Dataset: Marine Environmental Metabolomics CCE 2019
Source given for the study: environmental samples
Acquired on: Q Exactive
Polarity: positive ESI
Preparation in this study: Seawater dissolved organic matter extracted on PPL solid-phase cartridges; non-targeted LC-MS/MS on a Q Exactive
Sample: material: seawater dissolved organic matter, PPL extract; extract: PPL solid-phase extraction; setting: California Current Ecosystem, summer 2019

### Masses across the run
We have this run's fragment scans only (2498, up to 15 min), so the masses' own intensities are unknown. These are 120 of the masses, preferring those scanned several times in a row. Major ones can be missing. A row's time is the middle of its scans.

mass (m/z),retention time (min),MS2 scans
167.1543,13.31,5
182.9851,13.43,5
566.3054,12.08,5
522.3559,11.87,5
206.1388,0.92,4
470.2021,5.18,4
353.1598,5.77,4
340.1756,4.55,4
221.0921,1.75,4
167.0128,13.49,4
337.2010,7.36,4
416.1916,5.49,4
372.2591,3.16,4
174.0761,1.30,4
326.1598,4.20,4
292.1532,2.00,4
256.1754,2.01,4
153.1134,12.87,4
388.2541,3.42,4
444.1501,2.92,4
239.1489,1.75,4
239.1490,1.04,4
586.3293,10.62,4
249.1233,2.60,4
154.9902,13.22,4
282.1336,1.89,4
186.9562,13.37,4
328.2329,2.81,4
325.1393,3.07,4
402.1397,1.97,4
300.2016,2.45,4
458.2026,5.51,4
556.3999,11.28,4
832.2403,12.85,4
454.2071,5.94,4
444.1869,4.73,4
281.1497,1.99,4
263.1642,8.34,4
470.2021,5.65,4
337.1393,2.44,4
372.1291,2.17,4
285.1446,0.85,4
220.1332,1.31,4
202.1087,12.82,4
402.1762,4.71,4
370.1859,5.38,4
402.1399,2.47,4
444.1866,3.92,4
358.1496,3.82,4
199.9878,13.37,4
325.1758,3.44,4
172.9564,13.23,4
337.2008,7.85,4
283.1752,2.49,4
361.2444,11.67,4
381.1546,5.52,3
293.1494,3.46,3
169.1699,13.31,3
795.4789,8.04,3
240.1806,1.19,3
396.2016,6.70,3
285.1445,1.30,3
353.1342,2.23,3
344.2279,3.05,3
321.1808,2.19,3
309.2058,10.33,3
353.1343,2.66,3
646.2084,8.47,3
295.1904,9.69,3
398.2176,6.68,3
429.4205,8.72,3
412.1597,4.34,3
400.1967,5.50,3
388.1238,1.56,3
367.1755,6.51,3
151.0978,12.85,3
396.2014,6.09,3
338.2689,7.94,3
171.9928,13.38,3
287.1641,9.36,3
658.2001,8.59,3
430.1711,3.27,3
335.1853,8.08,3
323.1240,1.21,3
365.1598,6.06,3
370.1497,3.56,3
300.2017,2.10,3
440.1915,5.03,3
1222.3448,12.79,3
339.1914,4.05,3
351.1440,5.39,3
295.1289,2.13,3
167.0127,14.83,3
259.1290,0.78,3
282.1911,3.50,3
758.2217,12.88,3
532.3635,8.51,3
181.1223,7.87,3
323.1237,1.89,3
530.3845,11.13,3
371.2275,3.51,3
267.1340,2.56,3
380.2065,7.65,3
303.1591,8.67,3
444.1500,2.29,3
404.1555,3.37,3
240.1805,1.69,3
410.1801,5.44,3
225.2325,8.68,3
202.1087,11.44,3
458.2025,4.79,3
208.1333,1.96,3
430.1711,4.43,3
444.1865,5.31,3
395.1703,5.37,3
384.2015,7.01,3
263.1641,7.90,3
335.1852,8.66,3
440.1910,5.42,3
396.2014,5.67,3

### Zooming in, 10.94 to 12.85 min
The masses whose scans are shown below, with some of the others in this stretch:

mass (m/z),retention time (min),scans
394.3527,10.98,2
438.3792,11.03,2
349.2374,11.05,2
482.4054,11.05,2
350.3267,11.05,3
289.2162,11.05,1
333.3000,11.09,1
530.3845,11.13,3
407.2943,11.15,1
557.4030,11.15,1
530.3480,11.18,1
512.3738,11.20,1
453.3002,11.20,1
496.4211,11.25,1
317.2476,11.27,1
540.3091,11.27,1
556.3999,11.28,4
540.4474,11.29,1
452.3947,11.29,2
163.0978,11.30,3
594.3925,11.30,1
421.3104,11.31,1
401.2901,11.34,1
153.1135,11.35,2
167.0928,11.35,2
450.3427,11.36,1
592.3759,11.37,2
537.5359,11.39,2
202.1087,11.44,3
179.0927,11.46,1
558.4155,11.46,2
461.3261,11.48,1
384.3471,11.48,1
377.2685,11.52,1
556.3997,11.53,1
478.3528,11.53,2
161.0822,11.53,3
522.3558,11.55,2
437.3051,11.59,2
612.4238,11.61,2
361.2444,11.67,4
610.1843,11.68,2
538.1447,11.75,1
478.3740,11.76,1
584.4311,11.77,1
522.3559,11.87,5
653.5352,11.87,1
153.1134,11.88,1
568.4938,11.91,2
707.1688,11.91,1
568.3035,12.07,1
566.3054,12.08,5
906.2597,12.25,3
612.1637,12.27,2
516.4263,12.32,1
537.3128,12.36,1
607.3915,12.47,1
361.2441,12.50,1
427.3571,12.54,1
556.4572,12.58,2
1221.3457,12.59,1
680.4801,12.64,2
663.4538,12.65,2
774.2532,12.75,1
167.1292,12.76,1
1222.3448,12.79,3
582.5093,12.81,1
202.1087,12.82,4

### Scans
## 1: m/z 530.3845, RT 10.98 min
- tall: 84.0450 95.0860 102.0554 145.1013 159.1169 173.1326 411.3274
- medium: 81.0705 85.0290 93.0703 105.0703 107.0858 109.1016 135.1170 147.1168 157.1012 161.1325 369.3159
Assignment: The ion is C32H52NO5+.
Fragment ions:
  81.0705: C6H9+
  84.0450: C4H6NO+
  85.0290: C4H5O2+
  93.0703: C7H9+
  95.0860: C7H11+
  102.0554: C4H8NO2+
  105.0703: C8H9+
  107.0858: C8H11+
  109.1016: C8H13+
  135.1170: C10H15+
  147.1168: C11H15+
  157.1012: C12H13+
  159.1169: C12H15+
  161.1325: C12H17+
  173.1326: C13H17+
  369.3159: C26H41O+
  411.3274: C28H43O2+

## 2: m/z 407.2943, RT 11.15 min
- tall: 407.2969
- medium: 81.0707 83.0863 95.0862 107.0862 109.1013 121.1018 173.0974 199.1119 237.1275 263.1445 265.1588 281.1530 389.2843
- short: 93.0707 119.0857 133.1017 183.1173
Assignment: The ion is C28H39O2+.
Fragment ions:
  81.0707: C6H9+
  83.0863: C6H11+
  93.0707: C7H9+
  95.0862: C7H11+
  107.0862: C8H11+
  109.1013: C8H13+
  119.0857: C9H11+
  121.1018: C9H13+
  173.0974: C12H13O+
  183.1173: C14H15+
  199.1119: C14H15O+
  237.1275: C17H17O+
  263.1445: C19H19O+
  265.1588: C19H21O+
  389.2843: C28H37O+
  407.2969: C28H39O2+ (precursor)

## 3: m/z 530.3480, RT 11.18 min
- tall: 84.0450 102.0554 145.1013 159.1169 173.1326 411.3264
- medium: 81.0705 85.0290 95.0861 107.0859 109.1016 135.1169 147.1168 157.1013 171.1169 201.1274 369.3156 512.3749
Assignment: The ion is C31H48NO6+.
Fragment ions:
  81.0705: C6H9+
  84.0450: C4H6NO+
  85.0290: C4H5O2+
  95.0861: C7H11+
  102.0554: C4H8NO2+
  107.0859: C8H11+
  109.1016: C8H13+
  135.1169: C10H15+
  147.1168: C11H15+
  157.1013: C12H13+
  159.1169: C12H15+
  171.1169: C13H15+
  173.1326: C13H17+
  201.1274: C14H17O+
  369.3156: C26H41O+
  411.3264: C28H43O2+

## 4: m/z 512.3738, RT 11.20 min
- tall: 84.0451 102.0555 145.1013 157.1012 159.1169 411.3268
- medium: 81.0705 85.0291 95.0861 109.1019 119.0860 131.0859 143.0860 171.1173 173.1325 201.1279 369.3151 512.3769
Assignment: The ion is C32H50NO4+.
Fragment ions:
  81.0705: C6H9+
  84.0451: C4H6NO+
  85.0291: C4H5O2+
  95.0861: C7H11+
  102.0555: C4H8NO2+
  109.1019: C8H13+
  119.0860: C9H11+
  131.0859: C10H11+
  143.0860: C11H11+
  157.1012: C12H13+
  159.1169: C12H15+
  171.1173: C13H15+
  173.1325: C13H17+
  201.1279: C14H17O+
  411.3268: C28H43O2+
  512.3769: C32H50NO4+ (precursor)

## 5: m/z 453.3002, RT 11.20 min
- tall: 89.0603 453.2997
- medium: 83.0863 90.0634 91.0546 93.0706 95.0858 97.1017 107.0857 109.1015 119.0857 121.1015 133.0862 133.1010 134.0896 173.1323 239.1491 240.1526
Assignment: Tentative composition C29H41O4+.
Fragment ions:
  83.0863: C6H11+
  91.0546: C7H7+
  93.0706: C7H9+
  95.0858: C7H11+
  97.1017: C7H13+
  107.0857: C8H11+
  109.1015: C8H13+
  119.0857: C9H11+
  121.1015: C9H13+
  173.1323: C13H17+
  453.2997: C29H41O4+ (precursor)

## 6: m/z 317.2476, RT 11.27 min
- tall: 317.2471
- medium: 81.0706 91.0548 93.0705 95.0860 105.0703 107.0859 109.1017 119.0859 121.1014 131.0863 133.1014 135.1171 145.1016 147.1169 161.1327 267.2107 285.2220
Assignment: The ion is C21H33O2+.
Fragment ions:
  81.0706: C6H9+
  91.0548: C7H7+
  93.0705: C7H9+
  95.0860: C7H11+
  105.0703: C8H9+
  107.0859: C8H11+
  109.1017: C8H13+
  119.0859: C9H11+
  121.1014: C9H13+
  131.0863: C10H11+
  135.1171: C10H15+
  147.1169: C11H15+
  161.1327: C12H17+
  267.2107: C20H27+
  285.2220: C20H29O+
  317.2471: C21H33O2+ (precursor)

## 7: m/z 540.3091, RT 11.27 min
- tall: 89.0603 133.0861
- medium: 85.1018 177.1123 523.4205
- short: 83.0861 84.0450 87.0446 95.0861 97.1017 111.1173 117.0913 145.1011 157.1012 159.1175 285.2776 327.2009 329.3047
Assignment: Fragments with one fitting formula: 97.1017 C7H13+, 89.0603 C4H9O2+, 85.1018 C6H13+, 83.0861 C6H11+. Possible markers: 89.0603 (polyethylene glycol unit). Formula: undetermined. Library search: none.

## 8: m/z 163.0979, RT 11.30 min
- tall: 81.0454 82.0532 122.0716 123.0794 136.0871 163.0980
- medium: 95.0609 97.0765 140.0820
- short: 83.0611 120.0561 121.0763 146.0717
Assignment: The ion is C8H11N4+.
Fragment ions:
  81.0454: C4H5N2+
  95.0609: C5H7N2+
  97.0765: C5H9N2+
  122.0716: C6H8N3+
  123.0794: C6H9N3+•
  136.0871: C7H10N3+
  163.0980: C8H11N4+ (precursor)

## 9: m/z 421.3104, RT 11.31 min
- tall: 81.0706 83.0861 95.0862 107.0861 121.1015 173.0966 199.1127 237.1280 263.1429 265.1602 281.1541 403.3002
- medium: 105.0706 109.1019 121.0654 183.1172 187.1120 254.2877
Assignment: Tentative composition C29H41O2+.
Fragment ions:
  81.0706: C6H9+
  83.0861: C6H11+
  95.0862: C7H11+
  105.0706: C8H9+
  107.0861: C8H11+
  109.1019: C8H13+
  121.0654: C8H9O+
  121.1015: C9H13+
  173.0966: C12H13O+
  183.1172: C14H15+
  187.1120: C13H15O+
  199.1127: C14H15O+
  237.1280: C17H17O+
  263.1429: C19H19O+
  265.1602: C19H21O+
  281.1541: C19H21O2+
  403.3002: C29H39O+

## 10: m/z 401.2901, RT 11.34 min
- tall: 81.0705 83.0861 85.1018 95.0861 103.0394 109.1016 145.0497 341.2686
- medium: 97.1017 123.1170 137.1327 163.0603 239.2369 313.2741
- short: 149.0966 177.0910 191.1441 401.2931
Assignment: C22H41O6+; most likely C22H40O6 as [M+H]+. No structure assigned.
Fragment ions:
  81.0705: C6H9+
  83.0861: C6H11+
  85.1018: C6H13+
  95.0861: C7H11+
  97.1017: C7H13+
  103.0394: C4H7O3+
  109.1016: C8H13+
  123.1170: C9H15+
  137.1327: C10H17+
  145.0497: C6H9O4+
  149.0966: C10H13O+
  163.0603: C6H11O5+
  177.0910: C11H13O2+
  191.1441: C13H19O+
  239.2369: C16H31O+
  313.2741: C19H37O3+
  341.2686: C20H37O4+
  401.2931: C22H41O6+ (precursor)
Candidates for C22H40O6 [M+H]+, with the chance of each:
  CCCCCCCCCCCCCCCC(=O)OCC(COC=O)OC(C)=O (in silico), p=11%
  CCCCCCCCCCCCCCCC(=O)OCC(COC(C)=O)OC=O (in silico), p=4%
  other, p=85%

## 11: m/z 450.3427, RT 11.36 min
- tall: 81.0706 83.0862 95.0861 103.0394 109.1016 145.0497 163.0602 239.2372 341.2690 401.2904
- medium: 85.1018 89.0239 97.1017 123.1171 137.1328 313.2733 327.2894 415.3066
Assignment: C23H48NO7+; most likely C23H44O7 as [M+NH4]+. No structure assigned.
Fragment ions:
  81.0706: C6H9+
  83.0862: C6H11+
  85.1018: C6H13+
  89.0239: C3H5O3+
  95.0861: C7H11+
  97.1017: C7H13+
  103.0394: C4H7O3+
  109.1016: C8H13+
  123.1171: C9H15+
  137.1328: C10H17+
  145.0497: C6H9O4+
  163.0602: C6H11O5+
  239.2372: C16H31O+
  327.2894: C20H39O3+
  341.2690: C20H37O4+
  401.2904: C22H41O6+
  415.3066: C23H43O6+

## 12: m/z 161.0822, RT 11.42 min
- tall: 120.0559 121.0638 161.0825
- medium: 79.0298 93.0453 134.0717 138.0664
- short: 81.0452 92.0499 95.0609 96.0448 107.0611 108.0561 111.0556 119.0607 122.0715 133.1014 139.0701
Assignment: The ion is C8H9N4+.
Fragment ions:
  79.0298: C4H3N2+
  93.0453: C5H5N2+
  107.0611: C6H7N2+
  119.0607: C7H7N2+
  120.0559: C6H6N3+
  121.0638: C6H7N3+•
  134.0717: C7H8N3+
  161.0825: C8H9N4+ (precursor)

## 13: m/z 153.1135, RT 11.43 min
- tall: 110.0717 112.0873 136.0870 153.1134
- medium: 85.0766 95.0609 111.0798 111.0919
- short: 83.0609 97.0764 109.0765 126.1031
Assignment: The ion is C7H13N4+.
Fragment ions:
  85.0766: C4H9N2+
  95.0609: C5H7N2+
  109.0765: C6H9N2+
  110.0717: C5H8N3+
  111.0919: C6H11N2+
  112.0873: C5H10N3+
  126.1031: C6H12N3+
  136.0870: C7H10N3+
  153.1134: C7H13N4+ (precursor)

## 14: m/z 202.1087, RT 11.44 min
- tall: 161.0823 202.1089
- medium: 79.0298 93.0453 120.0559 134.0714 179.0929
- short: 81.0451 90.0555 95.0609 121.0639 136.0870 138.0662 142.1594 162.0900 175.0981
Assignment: The ion is C10H12N5+.
Fragment ions:
  79.0298: C4H3N2+
  93.0453: C5H5N2+
  120.0559: C6H6N3+
  134.0714: C7H8N3+
  161.0823: C8H9N4+
  175.0981: C9H11N4+
  202.1089: C10H12N5+ (precursor)

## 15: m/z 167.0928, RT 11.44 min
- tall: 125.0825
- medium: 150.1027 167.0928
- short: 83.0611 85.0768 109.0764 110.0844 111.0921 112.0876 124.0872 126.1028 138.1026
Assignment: C7H11N4O+; most likely C7H10N4O as [M+H]+. No structure assigned. Class: Organonitrogen compounds.
Fragment ions:
  109.0764: C6H9N2+
  124.0872: C6H10N3+
  125.0825: C5H9N4+
  167.0928: C7H11N4O+ (precursor)
Candidates for C7H10N4O [M+H]+, with the chance of each:
  CC(=O)Nc1nc(C)nc(C)n1 (in silico), p=6%
  CC(=O)Nc1nnc(C)c(C)n1 (in silico), p=5%
  N-[6-(methylamino)pyrimidin-4-yl]acetamide, CNc1cc(NC(C)=O)ncn1, p=4%
  other, p=85%

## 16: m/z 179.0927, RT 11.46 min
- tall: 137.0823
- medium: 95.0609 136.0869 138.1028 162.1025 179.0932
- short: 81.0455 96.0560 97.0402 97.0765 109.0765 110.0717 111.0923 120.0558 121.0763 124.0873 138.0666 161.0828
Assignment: The ion is C8H11N4O+.
Fragment ions:
  81.0455: C4H5N2+
  95.0609: C5H7N2+
  96.0560: C4H6N3+
  97.0402: C4H5N2O+
  97.0765: C5H9N2+
  109.0765: C6H9N2+
  110.0717: C5H8N3+
  111.0923: C6H11N2+
  120.0558: C6H6N3+
  121.0763: C7H9N2+
  124.0873: C6H10N3+
  136.0869: C7H10N3+
  137.0823: C6H9N4+
  138.0666: C6H8N3O+
  161.0828: C8H9N4+
  179.0932: C8H11N4O+ (precursor)

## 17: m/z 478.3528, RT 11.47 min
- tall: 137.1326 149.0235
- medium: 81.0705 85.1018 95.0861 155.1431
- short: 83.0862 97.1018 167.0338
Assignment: The ion is C28H48NO5+.
Fragment ions:
  81.0705: C6H9+
  85.1018: C6H13+
  95.0861: C7H11+
  137.1326: C10H17+
  149.0235: C8H5O3+
  155.1431: C10H19O+

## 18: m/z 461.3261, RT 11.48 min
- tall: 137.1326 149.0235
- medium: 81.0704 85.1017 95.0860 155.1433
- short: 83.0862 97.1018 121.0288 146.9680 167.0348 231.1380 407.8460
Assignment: The ion is C28H45O5+.
Fragment ions:
  81.0704: C6H9+
  85.1017: C6H13+
  95.0860: C7H11+
  97.1018: C7H13+
  137.1326: C10H17+
  149.0235: C8H5O3+
  155.1433: C10H19O+

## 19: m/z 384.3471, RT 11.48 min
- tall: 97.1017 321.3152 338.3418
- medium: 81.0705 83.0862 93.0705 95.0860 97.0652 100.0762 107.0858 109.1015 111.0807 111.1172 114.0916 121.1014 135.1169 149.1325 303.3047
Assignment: C23H46NO3+; most likely C23H45NO3 as [M+H]+. No structure assigned.
Fragment ions:
  81.0705: C6H9+
  83.0862: C6H11+
  93.0705: C7H9+
  95.0860: C7H11+
  97.0652: C6H9O+
  97.1017: C7H13+
  100.0762: C5H10NO+
  107.0858: C8H11+
  109.1015: C8H13+
  111.0807: C7H11O+
  111.1172: C8H15+
  114.0916: C6H12NO+
  121.1014: C9H13+
  135.1169: C10H15+
  149.1325: C11H17+
  303.3047: C22H39+
  321.3152: C22H41O+
  338.3418: C22H44NO+
Candidates for C23H45NO3 [M+H]+, with the chance of each:
  23-amino-23-oxotricosanoic acid, NC(=O)CCCCCCCCCCCCCCCCCCCCCC(=O)O, p=14%
  other, p=86%

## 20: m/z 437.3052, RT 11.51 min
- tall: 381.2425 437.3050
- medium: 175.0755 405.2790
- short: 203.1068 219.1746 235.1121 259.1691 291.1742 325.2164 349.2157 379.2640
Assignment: The ion is C29H41O3+.
Fragment ions:
  175.0755: C11H11O2+
  259.1691: C17H23O2+
  379.2640: C26H35O2+
  381.2425: C25H33O3+
  405.2790: C28H37O2+
  437.3050: C29H41O3+ (precursor)

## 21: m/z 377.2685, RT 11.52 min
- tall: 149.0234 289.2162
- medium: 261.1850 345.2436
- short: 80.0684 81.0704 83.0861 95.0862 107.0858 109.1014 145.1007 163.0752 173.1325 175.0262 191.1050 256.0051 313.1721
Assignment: The ion is C23H37O4+.
Fragment ions:
  95.0862: C7H11+
  107.0858: C8H11+
  109.1014: C8H13+
  149.0234: C8H5O3+
  163.0752: C10H11O2+
  173.1325: C13H17+
  261.1850: C17H25O2+
  289.2162: C19H29O2+
  345.2436: C22H33O3+

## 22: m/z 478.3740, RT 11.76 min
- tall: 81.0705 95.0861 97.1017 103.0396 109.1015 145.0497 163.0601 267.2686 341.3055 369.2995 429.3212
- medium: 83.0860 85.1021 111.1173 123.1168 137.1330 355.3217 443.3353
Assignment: C25H52NO7+; most likely C25H48O7 as [M+NH4]+. No structure assigned.
Fragment ions:
  81.0705: C6H9+
  83.0860: C6H11+
  85.1021: C6H13+
  95.0861: C7H11+
  97.1017: C7H13+
  103.0396: C4H7O3+
  109.1015: C8H13+
  111.1173: C8H15+
  123.1168: C9H15+
  137.1330: C10H17+
  145.0497: C6H9O4+
  163.0601: C6H11O5+
  267.2686: C18H35O+
  341.3055: C21H41O3+
  355.3217: C22H43O3+
  429.3212: C24H45O6+

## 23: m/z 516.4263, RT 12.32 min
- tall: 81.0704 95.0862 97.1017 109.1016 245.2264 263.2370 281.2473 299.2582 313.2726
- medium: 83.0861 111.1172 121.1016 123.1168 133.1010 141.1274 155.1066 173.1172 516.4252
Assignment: C29H58NO6+; most likely C29H54O6 as [M+NH4]+. No structure assigned.
Fragment ions:
  81.0704: C6H9+
  83.0861: C6H11+
  95.0862: C7H11+
  97.1017: C7H13+
  109.1016: C8H13+
  111.1172: C8H15+
  121.1016: C9H13+
  123.1168: C9H15+
  141.1274: C9H17O+
  155.1066: C9H15O2+
  173.1172: C9H17O3+
  245.2264: C18H29+
  263.2370: C18H31O+
  299.2582: C18H35O3+
  516.4252: C29H58NO6+ (precursor)

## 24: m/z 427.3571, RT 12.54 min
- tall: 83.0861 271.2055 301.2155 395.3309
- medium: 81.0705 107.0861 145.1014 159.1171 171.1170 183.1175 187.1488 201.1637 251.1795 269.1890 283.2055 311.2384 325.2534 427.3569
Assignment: The ion is C29H47O2+. Class: Steroids and steroid derivatives.
Fragment ions:
  81.0705: C6H9+
  83.0861: C6H11+
  107.0861: C8H11+
  159.1171: C12H15+
  171.1170: C13H15+
  183.1175: C14H15+
  187.1488: C14H19+
  201.1637: C15H21+
  271.2055: C19H27O+
  311.2384: C22H31O+
  325.2534: C23H33O+
  395.3309: C28H43O+
  427.3569: C29H47O2+ (precursor)

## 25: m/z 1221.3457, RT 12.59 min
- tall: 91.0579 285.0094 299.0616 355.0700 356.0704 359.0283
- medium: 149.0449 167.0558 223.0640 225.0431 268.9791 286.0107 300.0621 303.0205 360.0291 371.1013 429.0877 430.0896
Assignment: Likely siloxane background ion.

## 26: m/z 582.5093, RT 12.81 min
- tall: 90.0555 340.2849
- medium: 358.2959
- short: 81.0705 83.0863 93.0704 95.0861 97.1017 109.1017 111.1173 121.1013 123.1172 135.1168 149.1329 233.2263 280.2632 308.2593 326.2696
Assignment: The ion is C35H68NO5+.
Fragment ions:
  81.0705: C6H9+
  83.0863: C6H11+
  90.0555: C3H8NO2+
  95.0861: C7H11+
  97.1017: C7H13+
  109.1017: C8H13+
  121.1013: C9H13+
  135.1168: C10H15+
  233.2263: C17H29+
  340.2849: C20H38NO3+
  358.2959: C20H40NO4+

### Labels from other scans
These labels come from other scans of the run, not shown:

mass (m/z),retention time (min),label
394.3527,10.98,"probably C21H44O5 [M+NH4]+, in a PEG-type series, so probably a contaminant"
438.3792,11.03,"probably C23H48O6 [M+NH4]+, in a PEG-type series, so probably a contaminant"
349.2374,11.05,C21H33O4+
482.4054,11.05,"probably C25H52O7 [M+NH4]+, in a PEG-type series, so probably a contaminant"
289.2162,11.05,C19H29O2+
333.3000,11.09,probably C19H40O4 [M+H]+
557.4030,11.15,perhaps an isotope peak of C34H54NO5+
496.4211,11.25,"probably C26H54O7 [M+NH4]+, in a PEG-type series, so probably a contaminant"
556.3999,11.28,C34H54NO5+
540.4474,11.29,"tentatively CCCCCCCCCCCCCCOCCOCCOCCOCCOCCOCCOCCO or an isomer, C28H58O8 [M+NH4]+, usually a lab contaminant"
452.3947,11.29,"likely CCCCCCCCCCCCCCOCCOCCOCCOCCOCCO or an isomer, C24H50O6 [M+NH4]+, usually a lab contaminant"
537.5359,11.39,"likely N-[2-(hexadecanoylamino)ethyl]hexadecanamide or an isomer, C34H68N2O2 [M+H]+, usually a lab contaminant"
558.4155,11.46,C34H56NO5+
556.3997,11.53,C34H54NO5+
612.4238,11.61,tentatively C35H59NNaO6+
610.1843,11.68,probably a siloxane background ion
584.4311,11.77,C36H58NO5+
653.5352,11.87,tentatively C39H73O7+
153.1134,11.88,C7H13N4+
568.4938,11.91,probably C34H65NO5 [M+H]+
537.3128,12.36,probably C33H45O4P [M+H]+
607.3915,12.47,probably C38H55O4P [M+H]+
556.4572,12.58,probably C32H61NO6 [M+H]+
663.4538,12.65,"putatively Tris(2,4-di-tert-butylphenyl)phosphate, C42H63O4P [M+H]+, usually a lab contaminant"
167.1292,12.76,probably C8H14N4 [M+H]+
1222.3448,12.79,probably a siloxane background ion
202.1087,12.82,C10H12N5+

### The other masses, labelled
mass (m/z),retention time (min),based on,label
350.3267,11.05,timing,probably [M+NH4]+ of the molecule that gives 333.3000 (C19H40O4)
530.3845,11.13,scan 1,C32H52NO5+
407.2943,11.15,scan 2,C28H39O2+
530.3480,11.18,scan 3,C31H48NO6+
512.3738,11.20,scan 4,C32H50NO4+
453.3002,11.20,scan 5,tentatively C29H41O4+
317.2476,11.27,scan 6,C21H33O2+
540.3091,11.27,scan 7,unknown
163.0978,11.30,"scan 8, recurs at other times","C8H11N4+ (perhaps background, or a peak's tail)"
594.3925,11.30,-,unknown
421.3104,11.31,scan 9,tentatively C29H41O2+
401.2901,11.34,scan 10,probably C22H40O6 [M+H]+
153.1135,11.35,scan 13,C7H13N4+
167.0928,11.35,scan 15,probably C7H10N4O [M+H]+
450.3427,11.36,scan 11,probably C23H44O7 [M+NH4]+
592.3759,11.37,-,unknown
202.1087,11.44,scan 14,C10H12N5+
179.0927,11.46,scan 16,C8H11N4O+
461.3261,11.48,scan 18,C28H45O5+
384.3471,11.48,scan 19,probably C23H45NO3 [M+H]+
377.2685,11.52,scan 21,C23H37O4+
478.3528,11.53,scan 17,C28H48NO5+
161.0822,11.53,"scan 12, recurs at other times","C8H9N4+ (perhaps background, or a peak's tail)"
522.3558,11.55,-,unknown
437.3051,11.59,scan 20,C29H41O3+
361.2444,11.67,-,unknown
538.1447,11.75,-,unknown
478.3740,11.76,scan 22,probably C25H48O7 [M+NH4]+
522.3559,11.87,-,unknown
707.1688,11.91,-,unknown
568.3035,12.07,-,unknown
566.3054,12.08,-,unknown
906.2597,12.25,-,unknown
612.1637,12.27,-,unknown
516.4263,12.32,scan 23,probably C29H54O6 [M+NH4]+
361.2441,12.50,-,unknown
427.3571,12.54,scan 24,C29H47O2+
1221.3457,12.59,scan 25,probably a siloxane background ion
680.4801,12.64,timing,"probably [M+NH4]+ of the molecule that gives 663.4538 (putatively Tris(2,4-di-tert-butylphenyl)phosphate), usually a lab contaminant"
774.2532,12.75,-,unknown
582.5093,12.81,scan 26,C35H68NO5+

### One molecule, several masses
- At 11.09 min, 2 masses probably come from one molecule, C19H40O4: 333.3000 [M+H]+ and 350.3267 [M+NH4]+.
- At 12.65 min, 2 masses probably come from one molecule, putatively Tris(2,4-di-tert-butylphenyl)phosphate (C42H63O4P), usually a lab contaminant: 663.4538 [M+H]+ and 680.4801 [M+NH4]+.